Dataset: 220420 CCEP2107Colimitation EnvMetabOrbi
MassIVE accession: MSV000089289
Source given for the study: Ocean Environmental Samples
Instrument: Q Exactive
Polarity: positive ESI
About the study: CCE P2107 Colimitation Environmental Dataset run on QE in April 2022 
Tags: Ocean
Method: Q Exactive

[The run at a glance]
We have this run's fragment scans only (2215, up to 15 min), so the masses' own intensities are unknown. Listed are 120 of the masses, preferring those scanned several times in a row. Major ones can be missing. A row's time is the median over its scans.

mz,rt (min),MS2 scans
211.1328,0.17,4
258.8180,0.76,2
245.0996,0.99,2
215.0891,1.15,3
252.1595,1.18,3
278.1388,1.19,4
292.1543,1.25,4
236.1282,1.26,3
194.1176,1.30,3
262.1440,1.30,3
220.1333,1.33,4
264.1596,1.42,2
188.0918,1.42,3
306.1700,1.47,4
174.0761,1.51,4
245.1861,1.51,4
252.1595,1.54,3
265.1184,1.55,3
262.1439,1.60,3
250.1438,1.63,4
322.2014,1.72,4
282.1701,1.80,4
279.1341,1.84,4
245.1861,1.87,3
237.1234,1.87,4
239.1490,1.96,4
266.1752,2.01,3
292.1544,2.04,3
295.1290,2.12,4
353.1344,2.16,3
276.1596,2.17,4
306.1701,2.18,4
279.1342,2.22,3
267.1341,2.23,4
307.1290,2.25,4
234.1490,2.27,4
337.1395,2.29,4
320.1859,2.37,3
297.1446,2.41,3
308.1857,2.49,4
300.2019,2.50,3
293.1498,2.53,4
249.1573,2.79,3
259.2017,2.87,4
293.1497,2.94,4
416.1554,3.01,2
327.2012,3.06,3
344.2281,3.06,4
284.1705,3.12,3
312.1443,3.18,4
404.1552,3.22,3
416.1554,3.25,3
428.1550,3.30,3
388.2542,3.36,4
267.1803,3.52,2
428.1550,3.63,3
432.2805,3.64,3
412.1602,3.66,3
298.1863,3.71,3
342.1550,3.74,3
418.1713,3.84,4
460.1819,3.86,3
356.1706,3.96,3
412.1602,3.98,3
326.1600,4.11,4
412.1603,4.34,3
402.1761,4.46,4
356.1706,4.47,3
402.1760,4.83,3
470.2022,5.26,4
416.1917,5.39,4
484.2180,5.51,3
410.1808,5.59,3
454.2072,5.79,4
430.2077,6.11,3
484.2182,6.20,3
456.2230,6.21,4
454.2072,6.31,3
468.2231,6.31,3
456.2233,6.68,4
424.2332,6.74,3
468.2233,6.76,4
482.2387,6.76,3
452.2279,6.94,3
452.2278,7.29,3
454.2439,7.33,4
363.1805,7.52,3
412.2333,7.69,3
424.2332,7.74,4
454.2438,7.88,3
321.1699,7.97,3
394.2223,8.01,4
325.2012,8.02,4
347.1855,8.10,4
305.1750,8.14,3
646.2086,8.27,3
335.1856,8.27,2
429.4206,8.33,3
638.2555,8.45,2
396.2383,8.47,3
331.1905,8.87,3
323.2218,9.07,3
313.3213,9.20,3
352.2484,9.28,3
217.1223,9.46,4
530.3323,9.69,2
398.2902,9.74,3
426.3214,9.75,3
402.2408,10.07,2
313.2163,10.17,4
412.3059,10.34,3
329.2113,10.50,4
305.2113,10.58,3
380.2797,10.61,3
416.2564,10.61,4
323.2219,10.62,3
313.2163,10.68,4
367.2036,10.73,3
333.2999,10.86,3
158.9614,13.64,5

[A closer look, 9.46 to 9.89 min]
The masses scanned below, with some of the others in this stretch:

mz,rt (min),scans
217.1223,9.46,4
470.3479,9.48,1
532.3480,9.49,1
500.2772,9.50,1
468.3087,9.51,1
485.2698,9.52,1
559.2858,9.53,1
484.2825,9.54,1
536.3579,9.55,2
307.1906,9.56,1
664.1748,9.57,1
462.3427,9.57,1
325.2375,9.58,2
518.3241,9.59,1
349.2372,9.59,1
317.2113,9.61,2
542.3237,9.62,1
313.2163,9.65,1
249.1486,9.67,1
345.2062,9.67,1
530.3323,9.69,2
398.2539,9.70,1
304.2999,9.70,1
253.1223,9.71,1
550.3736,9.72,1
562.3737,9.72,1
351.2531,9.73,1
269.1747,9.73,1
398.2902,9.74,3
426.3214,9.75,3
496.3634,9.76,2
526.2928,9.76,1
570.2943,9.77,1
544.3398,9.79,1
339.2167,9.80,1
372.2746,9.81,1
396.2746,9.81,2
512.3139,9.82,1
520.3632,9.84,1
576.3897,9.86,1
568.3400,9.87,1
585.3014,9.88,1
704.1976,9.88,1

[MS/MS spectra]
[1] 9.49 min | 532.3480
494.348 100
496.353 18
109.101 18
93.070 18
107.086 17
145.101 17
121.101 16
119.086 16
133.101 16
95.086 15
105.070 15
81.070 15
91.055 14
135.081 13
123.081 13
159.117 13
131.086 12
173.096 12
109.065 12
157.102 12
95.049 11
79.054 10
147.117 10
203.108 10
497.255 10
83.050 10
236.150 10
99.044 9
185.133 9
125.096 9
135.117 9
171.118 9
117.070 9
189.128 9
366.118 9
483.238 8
C27H50NO9+; most likely C27H46O9 as [M+NH4]+. No structure assigned. Another ion of the same compound would help confirm this. Estimated probability 0.83.
Fragment ions: 236.150 C10H22NO5+ | 203.108 C13H15O2+ | 189.128 C13H17O+ | 185.133 C14H17+ | 173.096 C12H13O+ | 171.118 C13H15+ | 159.117 C12H15+ | 157.102 C12H13+ | 147.117 C11H15+ | 145.101 C11H13+ | 135.117 C10H15+ | 135.081 C9H11O+ | 133.101 C10H13+ | 131.086 C10H11+ | 125.096 C8H13O+ | 123.081 C8H11O+ | 121.101 C9H13+ | 119.086 C9H11+ | 117.070 C9H9+ | 109.101 C8H13+ | 109.065 C7H9O+ | 107.086 C8H11+ | 105.070 C8H9+ | 99.044 C5H7O2+ | 95.086 C7H11+ | 95.049 C6H7O+ | 93.070 C7H9+ | 91.055 C7H7+ | 83.050 C5H7O+ | 81.070 C6H9+ | 79.054 C6H7+

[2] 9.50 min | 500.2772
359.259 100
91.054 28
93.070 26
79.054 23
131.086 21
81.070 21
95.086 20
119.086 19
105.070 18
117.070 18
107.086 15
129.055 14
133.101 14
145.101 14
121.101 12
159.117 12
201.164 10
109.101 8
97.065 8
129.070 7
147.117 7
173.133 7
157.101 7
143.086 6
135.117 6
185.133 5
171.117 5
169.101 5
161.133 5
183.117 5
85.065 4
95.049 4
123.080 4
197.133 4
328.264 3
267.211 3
Fragments are those of a lysophosphatidylethanolamine. Mass fits LPE 20:5, C25H42NO7P, as [M+H]+.
Fragment ions: 359.259 C23H35O3+ | 201.164 C15H21+ | 185.133 C14H17+ | 183.117 C14H15+ | 173.133 C13H17+ | 171.117 C13H15+ | 169.101 C13H13+ | 161.133 C12H17+ | 159.117 C12H15+ | 157.101 C12H13+ | 147.117 C11H15+ | 145.101 C11H13+ | 143.086 C11H11+ | 135.117 C10H15+ | 133.101 C10H13+ | 131.086 C10H11+ | 129.070 C10H9+ | 129.055 C6H9O3+ | 121.101 C9H13+ | 119.086 C9H11+ | 117.070 C9H9+ | 109.101 C8H13+ | 107.086 C8H11+ | 105.070 C8H9+ | 97.065 C6H9O+ | 95.086 C7H11+ | 93.070 C7H9+ | 91.054 C7H7+ | 85.065 C5H9O+ | 81.070 C6H9+ | 79.054 C6H7+

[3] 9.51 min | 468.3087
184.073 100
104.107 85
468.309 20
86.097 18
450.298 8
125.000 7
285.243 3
Lipid: LPC 14:0 (C22H46NO7P, [M+H]+).
Fragment ions: 468.309 C22H47NO7P+ (precursor) | 450.298 C22H45NO6P+ | 184.073 C5H15NO4P+ | 125.000 C2H6O4P+ | 104.107 C5H14NO+ | 86.097 C5H12N+

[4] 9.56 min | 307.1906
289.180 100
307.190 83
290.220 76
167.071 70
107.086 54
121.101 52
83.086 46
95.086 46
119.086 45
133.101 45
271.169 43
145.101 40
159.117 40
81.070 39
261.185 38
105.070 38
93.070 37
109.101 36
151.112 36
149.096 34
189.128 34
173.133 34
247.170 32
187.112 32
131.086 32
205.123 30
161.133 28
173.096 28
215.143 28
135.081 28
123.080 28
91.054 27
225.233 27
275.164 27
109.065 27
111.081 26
Ion formula C18H27O4+; adduct and structure open. Estimated probability 1.00.
Fragment ions: 307.190 C18H27O4+ (precursor) | 289.180 C18H25O3+ | 275.164 C17H23O3+ | 271.169 C18H23O2+ | 261.185 C17H25O2+ | 247.170 C16H23O2+ | 215.143 C15H19O+ | 205.123 C13H17O2+ | 189.128 C13H17O+ | 187.112 C13H15O+ | 173.133 C13H17+ | 173.096 C12H13O+ | 167.071 C9H11O3+ | 161.133 C12H17+ | 159.117 C12H15+ | 151.112 C10H15O+ | 149.096 C10H13O+ | 145.101 C11H13+ | 135.081 C9H11O+ | 133.101 C10H13+ | 131.086 C10H11+ | 123.080 C8H11O+ | 121.101 C9H13+ | 119.086 C9H11+ | 111.081 C7H11O+ | 109.101 C8H13+ | 109.065 C7H9O+ | 107.086 C8H11+ | 105.070 C8H9+ | 95.086 C7H11+ | 93.070 C7H9+ | 91.054 C7H7+ | 83.086 C6H11+ | 81.070 C6H9+

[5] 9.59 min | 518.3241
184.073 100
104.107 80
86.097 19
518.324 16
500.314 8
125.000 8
lysophosphatidylcholine; LPC 18:3; C26H48NO7P; [M+H]+.
Fragment ions: 518.324 C26H49NO7P+ (precursor) | 500.314 C26H47NO6P+ | 184.073 C5H15NO4P+ | 125.000 C2H6O4P+ | 104.107 C5H14NO+ | 86.097 C5H12N+

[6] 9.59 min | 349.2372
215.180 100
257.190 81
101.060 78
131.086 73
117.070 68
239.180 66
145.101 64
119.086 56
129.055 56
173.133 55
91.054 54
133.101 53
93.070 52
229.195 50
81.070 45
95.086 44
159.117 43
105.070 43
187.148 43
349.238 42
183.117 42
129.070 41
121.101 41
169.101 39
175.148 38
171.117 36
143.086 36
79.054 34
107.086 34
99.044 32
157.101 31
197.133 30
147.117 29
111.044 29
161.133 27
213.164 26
Ion formula C21H33O4+; adduct and structure open. Estimated probability 1.00.
Fragment ions: 349.238 C21H33O4+ (precursor) | 257.190 C18H25O+ | 239.180 C18H23+ | 229.195 C17H25+ | 215.180 C16H23+ | 213.164 C16H21+ | 187.148 C14H19+ | 183.117 C14H15+ | 175.148 C13H19+ | 173.133 C13H17+ | 171.117 C13H15+ | 169.101 C13H13+ | 161.133 C12H17+ | 159.117 C12H15+ | 157.101 C12H13+ | 147.117 C11H15+ | 145.101 C11H13+ | 143.086 C11H11+ | 133.101 C10H13+ | 131.086 C10H11+ | 129.070 C10H9+ | 129.055 C6H9O3+ | 121.101 C9H13+ | 119.086 C9H11+ | 117.070 C9H9+ | 111.044 C6H7O2+ | 107.086 C8H11+ | 105.070 C8H9+ | 101.060 C5H9O2+ | 99.044 C5H7O2+ | 95.086 C7H11+ | 93.070 C7H9+ | 91.054 C7H7+ | 81.070 C6H9+ | 79.054 C6H7+

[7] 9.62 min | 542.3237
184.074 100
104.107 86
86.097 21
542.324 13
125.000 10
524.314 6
[M+H]+ of LPC 20:5, C28H48NO7P (rule-based lipid annotation). Double-bond position and branching are not determined.
Fragment ions: 542.324 C28H49NO7P+ (precursor) | 524.314 C28H47NO6P+ | 184.074 C5H15NO4P+ | 125.000 C2H6O4P+ | 104.107 C5H14NO+ | 86.097 C5H12N+

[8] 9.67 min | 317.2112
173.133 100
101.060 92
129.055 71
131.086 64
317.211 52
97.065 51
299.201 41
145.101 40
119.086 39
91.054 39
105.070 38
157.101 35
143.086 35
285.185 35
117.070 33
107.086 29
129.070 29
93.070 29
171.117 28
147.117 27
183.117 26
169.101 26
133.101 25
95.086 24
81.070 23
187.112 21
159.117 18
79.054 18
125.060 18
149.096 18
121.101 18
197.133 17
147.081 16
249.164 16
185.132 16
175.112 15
Ion formula C20H29O3+; adduct and structure open. Estimated probability 1.00.
Fragment ions: 317.211 C20H29O3+ (precursor) | 299.201 C20H27O2+ | 285.185 C19H25O2+ | 249.164 C19H21+ | 197.133 C15H17+ | 187.112 C13H15O+ | 185.132 C14H17+ | 183.117 C14H15+ | 175.112 C12H15O+ | 173.133 C13H17+ | 171.117 C13H15+ | 169.101 C13H13+ | 159.117 C12H15+ | 157.101 C12H13+ | 149.096 C10H13O+ | 147.117 C11H15+ | 147.081 C10H11O+ | 145.101 C11H13+ | 143.086 C11H11+ | 133.101 C10H13+ | 131.086 C10H11+ | 129.070 C10H9+ | 129.055 C6H9O3+ | 125.060 C7H9O2+ | 121.101 C9H13+ | 119.086 C9H11+ | 117.070 C9H9+ | 107.086 C8H11+ | 105.070 C8H9+ | 101.060 C5H9O2+ | 97.065 C6H9O+ | 95.086 C7H11+ | 93.070 C7H9+ | 91.054 C7H7+ | 81.070 C6H9+ | 79.054 C6H7+

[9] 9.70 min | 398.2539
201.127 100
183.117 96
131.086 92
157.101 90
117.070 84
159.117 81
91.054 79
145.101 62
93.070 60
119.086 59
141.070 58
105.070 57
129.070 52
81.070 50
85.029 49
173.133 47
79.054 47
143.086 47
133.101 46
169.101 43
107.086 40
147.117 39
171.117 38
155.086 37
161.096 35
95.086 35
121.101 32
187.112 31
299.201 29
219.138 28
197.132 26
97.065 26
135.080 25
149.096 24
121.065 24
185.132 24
Ion formula C21H36NO6+; adduct and structure open. Estimated probability 0.98.
Fragment ions: 299.201 C20H27O2+ | 219.138 C14H19O2+ | 201.127 C14H17O+ | 197.132 C15H17+ | 187.112 C13H15O+ | 185.132 C14H17+ | 183.117 C14H15+ | 173.133 C13H17+ | 171.117 C13H15+ | 169.101 C13H13+ | 161.096 C11H13O+ | 159.117 C12H15+ | 157.101 C12H13+ | 155.086 C12H11+ | 149.096 C10H13O+ | 147.117 C11H15+ | 145.101 C11H13+ | 143.086 C11H11+ | 141.070 C11H9+ | 135.080 C9H11O+ | 133.101 C10H13+ | 131.086 C10H11+ | 129.070 C10H9+ | 121.101 C9H13+ | 121.065 C8H9O+ | 119.086 C9H11+ | 117.070 C9H9+ | 107.086 C8H11+ | 105.070 C8H9+ | 97.065 C6H9O+ | 95.086 C7H11+ | 93.070 C7H9+ | 91.054 C7H7+ | 85.029 C4H5O2+ | 81.070 C6H9+ | 79.054 C6H7+

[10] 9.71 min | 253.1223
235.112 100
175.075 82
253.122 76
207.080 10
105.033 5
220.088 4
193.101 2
C17H17O2+; most likely C17H16O2 as [M+H]+. No structure assigned. Estimated probability 0.99.
Fragment ions: 253.122 C17H17O2+ (precursor) | 235.112 C17H15O+ | 207.080 C15H11O+ | 175.075 C11H11O2+ | 105.033 C7H5O+

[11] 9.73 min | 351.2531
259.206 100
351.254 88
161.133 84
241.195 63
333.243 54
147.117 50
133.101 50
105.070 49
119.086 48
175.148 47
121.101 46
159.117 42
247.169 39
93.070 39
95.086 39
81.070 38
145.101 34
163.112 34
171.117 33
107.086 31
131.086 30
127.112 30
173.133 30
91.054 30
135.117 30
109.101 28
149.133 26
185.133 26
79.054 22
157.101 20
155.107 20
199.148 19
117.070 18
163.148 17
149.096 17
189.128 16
Ion formula C21H35O4+; adduct and structure open. Estimated probability 1.00.
Fragment ions: 351.254 C21H35O4+ (precursor) | 333.243 C21H33O3+ | 259.206 C18H27O+ | 247.169 C16H23O2+ | 241.195 C18H25+ | 189.128 C13H17O+ | 185.133 C14H17+ | 175.148 C13H19+ | 173.133 C13H17+ | 171.117 C13H15+ | 163.148 C12H19+ | 163.112 C11H15O+ | 161.133 C12H17+ | 159.117 C12H15+ | 157.101 C12H13+ | 155.107 C9H15O2+ | 149.133 C11H17+ | 149.096 C10H13O+ | 147.117 C11H15+ | 145.101 C11H13+ | 135.117 C10H15+ | 133.101 C10H13+ | 131.086 C10H11+ | 127.112 C8H15O+ | 121.101 C9H13+ | 119.086 C9H11+ | 117.070 C9H9+ | 109.101 C8H13+ | 107.086 C8H11+ | 105.070 C8H9+ | 95.086 C7H11+ | 93.070 C7H9+ | 91.054 C7H7+ | 81.070 C6H9+ | 79.054 C6H7+

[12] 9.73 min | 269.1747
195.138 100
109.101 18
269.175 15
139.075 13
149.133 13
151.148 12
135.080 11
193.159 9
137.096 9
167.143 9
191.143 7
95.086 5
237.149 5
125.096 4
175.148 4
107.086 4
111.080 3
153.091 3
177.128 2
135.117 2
C15H25O4+; most likely C15H24O4 as [M+H]+. No structure assigned. Estimated probability 0.91.
Fragment ions: 269.175 C15H25O4+ (precursor) | 237.149 C14H21O3+ | 195.138 C12H19O2+ | 193.159 C13H21O+ | 191.143 C13H19O+ | 175.148 C13H19+ | 167.143 C11H19O+ | 151.148 C11H19+ | 149.133 C11H17+ | 139.075 C8H11O2+ | 137.096 C9H13O+ | 135.080 C9H11O+ | 125.096 C8H13O+ | 109.101 C8H13+ | 95.086 C7H11+

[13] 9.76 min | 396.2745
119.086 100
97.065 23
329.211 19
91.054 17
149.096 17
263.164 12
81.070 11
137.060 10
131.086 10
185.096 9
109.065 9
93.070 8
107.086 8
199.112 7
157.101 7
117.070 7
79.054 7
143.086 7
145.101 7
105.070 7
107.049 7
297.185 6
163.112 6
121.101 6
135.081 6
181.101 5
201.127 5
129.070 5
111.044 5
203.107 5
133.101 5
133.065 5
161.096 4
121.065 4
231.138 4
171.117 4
Ion formula C22H38NO5+; adduct and structure open. Estimated probability 0.99.
Fragment ions: 329.211 C21H29O3+ | 297.185 C20H25O2+ | 263.164 C16H23O3+ | 203.107 C13H15O2+ | 201.127 C14H17O+ | 199.112 C14H15O+ | 185.096 C13H13O+ | 181.101 C14H13+ | 171.117 C13H15+ | 163.112 C11H15O+ | 161.096 C11H13O+ | 157.101 C12H13+ | 149.096 C10H13O+ | 145.101 C11H13+ | 143.086 C11H11+ | 137.060 C8H9O2+ | 135.081 C9H11O+ | 133.101 C10H13+ | 133.065 C9H9O+ | 131.086 C10H11+ | 129.070 C10H9+ | 121.101 C9H13+ | 121.065 C8H9O+ | 119.086 C9H11+ | 117.070 C9H9+ | 111.044 C6H7O2+ | 109.065 C7H9O+ | 107.086 C8H11+ | 107.049 C7H7O+ | 105.070 C8H9+ | 97.065 C6H9O+ | 93.070 C7H9+ | 91.054 C7H7+ | 81.070 C6H9+ | 79.054 C6H7+

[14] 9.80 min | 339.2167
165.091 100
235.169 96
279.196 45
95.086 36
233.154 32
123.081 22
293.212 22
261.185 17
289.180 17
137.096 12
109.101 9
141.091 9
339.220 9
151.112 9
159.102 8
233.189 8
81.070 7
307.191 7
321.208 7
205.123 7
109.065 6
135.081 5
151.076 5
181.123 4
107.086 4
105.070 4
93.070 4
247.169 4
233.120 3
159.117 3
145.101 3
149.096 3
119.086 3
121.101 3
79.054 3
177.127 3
Ion formula C19H31O5+; adduct and structure open. Estimated probability 1.00.
Fragment ions: 339.220 C19H31O5+ (precursor) | 307.191 C18H27O4+ | 293.212 C18H29O3+ | 289.180 C18H25O3+ | 279.196 C17H27O3+ | 261.185 C17H25O2+ | 235.169 C15H23O2+ | 233.154 C15H21O2+ | 205.123 C13H17O2+ | 181.123 C11H17O2+ | 165.091 C10H13O2+ | 159.102 C8H15O3+ | 151.112 C10H15O+ | 151.076 C9H11O2+ | 141.091 C8H13O2+ | 137.096 C9H13O+ | 135.081 C9H11O+ | 123.081 C8H11O+ | 109.101 C8H13+ | 109.065 C7H9O+ | 107.086 C8H11+ | 95.086 C7H11+ | 81.070 C6H9+

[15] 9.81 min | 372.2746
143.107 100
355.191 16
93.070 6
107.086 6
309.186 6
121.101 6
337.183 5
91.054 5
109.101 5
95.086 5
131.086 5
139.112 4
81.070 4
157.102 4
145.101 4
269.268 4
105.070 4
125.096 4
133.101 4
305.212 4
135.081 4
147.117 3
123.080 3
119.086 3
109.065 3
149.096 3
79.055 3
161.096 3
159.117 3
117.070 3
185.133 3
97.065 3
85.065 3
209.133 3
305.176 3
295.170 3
C20H38NO5+; most likely C20H34O5 as [M+NH4]+. No structure assigned. Estimated probability 0.92.
Fragment ions: 157.102 C12H13+ | 145.101 C11H13+ | 143.107 C8H15O2+ | 139.112 C9H15O+ | 131.086 C10H11+ | 121.101 C9H13+ | 109.101 C8H13+ | 107.086 C8H11+ | 95.086 C7H11+ | 93.070 C7H9+ | 91.054 C7H7+ | 81.070 C6H9+

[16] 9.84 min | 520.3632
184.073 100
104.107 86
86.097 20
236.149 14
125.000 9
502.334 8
Lipid: LDGTS 20:5 (C30H49NO6, [M+H]+).
Fragment ions: 236.149 C10H22NO5+

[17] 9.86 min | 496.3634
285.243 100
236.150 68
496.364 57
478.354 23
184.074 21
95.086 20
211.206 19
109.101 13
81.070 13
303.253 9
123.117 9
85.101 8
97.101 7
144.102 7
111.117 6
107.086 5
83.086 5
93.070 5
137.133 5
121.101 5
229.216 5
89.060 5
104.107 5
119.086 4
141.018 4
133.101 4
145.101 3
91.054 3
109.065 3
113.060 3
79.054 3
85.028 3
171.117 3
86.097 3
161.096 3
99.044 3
lyso-DGTS or lyso-DGTA betaine lipid; LDGTS 18:3; C28H49NO6; [M+H]+. The chain is known only by its carbons and double bonds.
Fragment ions: 496.364 C28H50NO6+ (precursor) | 478.354 C28H48NO5+ | 303.253 C17H35O4+ | 285.243 C17H33O3+ | 236.150 C10H22NO5+ | 229.216 C14H29O2+ | 211.206 C14H27O+ | 144.102 C7H14NO2+ | 137.133 C10H17+ | 123.117 C9H15+ | 121.101 C9H13+ | 111.117 C8H15+ | 109.101 C8H13+ | 107.086 C8H11+ | 97.101 C7H13+ | 95.086 C7H11+ | 93.070 C7H9+ | 85.101 C6H13+ | 83.086 C6H11+ | 81.070 C6H9+

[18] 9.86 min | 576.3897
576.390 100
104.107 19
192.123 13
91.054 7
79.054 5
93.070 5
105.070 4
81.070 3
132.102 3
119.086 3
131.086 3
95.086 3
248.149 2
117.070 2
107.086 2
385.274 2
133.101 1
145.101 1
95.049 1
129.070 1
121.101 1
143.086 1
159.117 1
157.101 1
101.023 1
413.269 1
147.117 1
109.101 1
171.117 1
Ion formula C33H54NO7+; adduct and structure open. Estimated probability 0.99.
Fragment ions: 576.390 C33H54NO7+ (precursor) | 385.274 C25H37O3+ | 248.149 C11H22NO5+ | 192.123 C8H18NO4+ | 159.117 C12H15+ | 145.101 C11H13+ | 143.086 C11H11+ | 133.101 C10H13+ | 132.102 C6H14NO2+ | 131.086 C10H11+ | 129.070 C10H9+ | 121.101 C9H13+ | 119.086 C9H11+ | 117.070 C9H9+ | 107.086 C8H11+ | 105.070 C8H9+ | 104.107 C5H14NO+ | 95.086 C7H11+ | 95.049 C6H7O+ | 93.070 C7H9+ | 91.054 C7H7+ | 81.070 C6H9+ | 79.054 C6H7+

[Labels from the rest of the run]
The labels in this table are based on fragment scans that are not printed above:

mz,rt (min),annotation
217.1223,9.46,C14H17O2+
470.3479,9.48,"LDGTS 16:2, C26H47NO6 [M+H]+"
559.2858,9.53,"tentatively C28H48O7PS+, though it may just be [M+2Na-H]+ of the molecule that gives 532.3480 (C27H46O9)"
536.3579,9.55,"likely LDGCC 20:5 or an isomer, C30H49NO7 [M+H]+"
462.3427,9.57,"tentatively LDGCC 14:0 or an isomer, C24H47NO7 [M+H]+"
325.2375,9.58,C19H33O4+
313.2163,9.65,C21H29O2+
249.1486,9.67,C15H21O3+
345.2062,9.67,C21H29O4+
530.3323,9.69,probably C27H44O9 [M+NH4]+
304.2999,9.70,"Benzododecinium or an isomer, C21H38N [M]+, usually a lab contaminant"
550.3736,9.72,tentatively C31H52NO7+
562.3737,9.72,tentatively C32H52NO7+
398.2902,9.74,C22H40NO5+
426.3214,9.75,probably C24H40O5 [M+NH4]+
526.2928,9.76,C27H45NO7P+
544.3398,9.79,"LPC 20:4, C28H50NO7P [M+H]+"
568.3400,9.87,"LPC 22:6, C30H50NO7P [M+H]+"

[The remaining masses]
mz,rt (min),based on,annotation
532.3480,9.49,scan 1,probably C27H46O9 [M+NH4]+
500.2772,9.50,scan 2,"LPE 20:5, C25H42NO7P [M+H]+"
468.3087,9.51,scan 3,"LPC 14:0, C22H46NO7P [M+H]+"
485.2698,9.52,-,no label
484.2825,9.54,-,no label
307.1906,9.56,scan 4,C18H27O4+
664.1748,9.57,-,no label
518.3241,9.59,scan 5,"LPC 18:3, C26H48NO7P [M+H]+"
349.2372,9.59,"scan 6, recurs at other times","C21H33O4+ (perhaps background, or a peak's tail)"
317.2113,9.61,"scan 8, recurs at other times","C20H29O3+ (perhaps background, or a peak's tail)"
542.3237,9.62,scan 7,"LPC 20:5, C28H48NO7P [M+H]+"
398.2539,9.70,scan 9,C21H36NO6+
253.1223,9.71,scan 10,probably C17H16O2 [M+H]+
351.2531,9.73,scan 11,C21H35O4+
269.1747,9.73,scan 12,probably C15H24O4 [M+H]+
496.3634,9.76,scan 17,"LDGTS 18:3, C28H49NO6 [M+H]+"
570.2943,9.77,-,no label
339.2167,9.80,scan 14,C19H31O5+
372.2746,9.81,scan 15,probably C20H34O5 [M+NH4]+
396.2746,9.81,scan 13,C22H38NO5+
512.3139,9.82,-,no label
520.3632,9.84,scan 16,"LDGTS 20:5, C30H49NO6 [M+H]+"
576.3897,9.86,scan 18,C33H54NO7+
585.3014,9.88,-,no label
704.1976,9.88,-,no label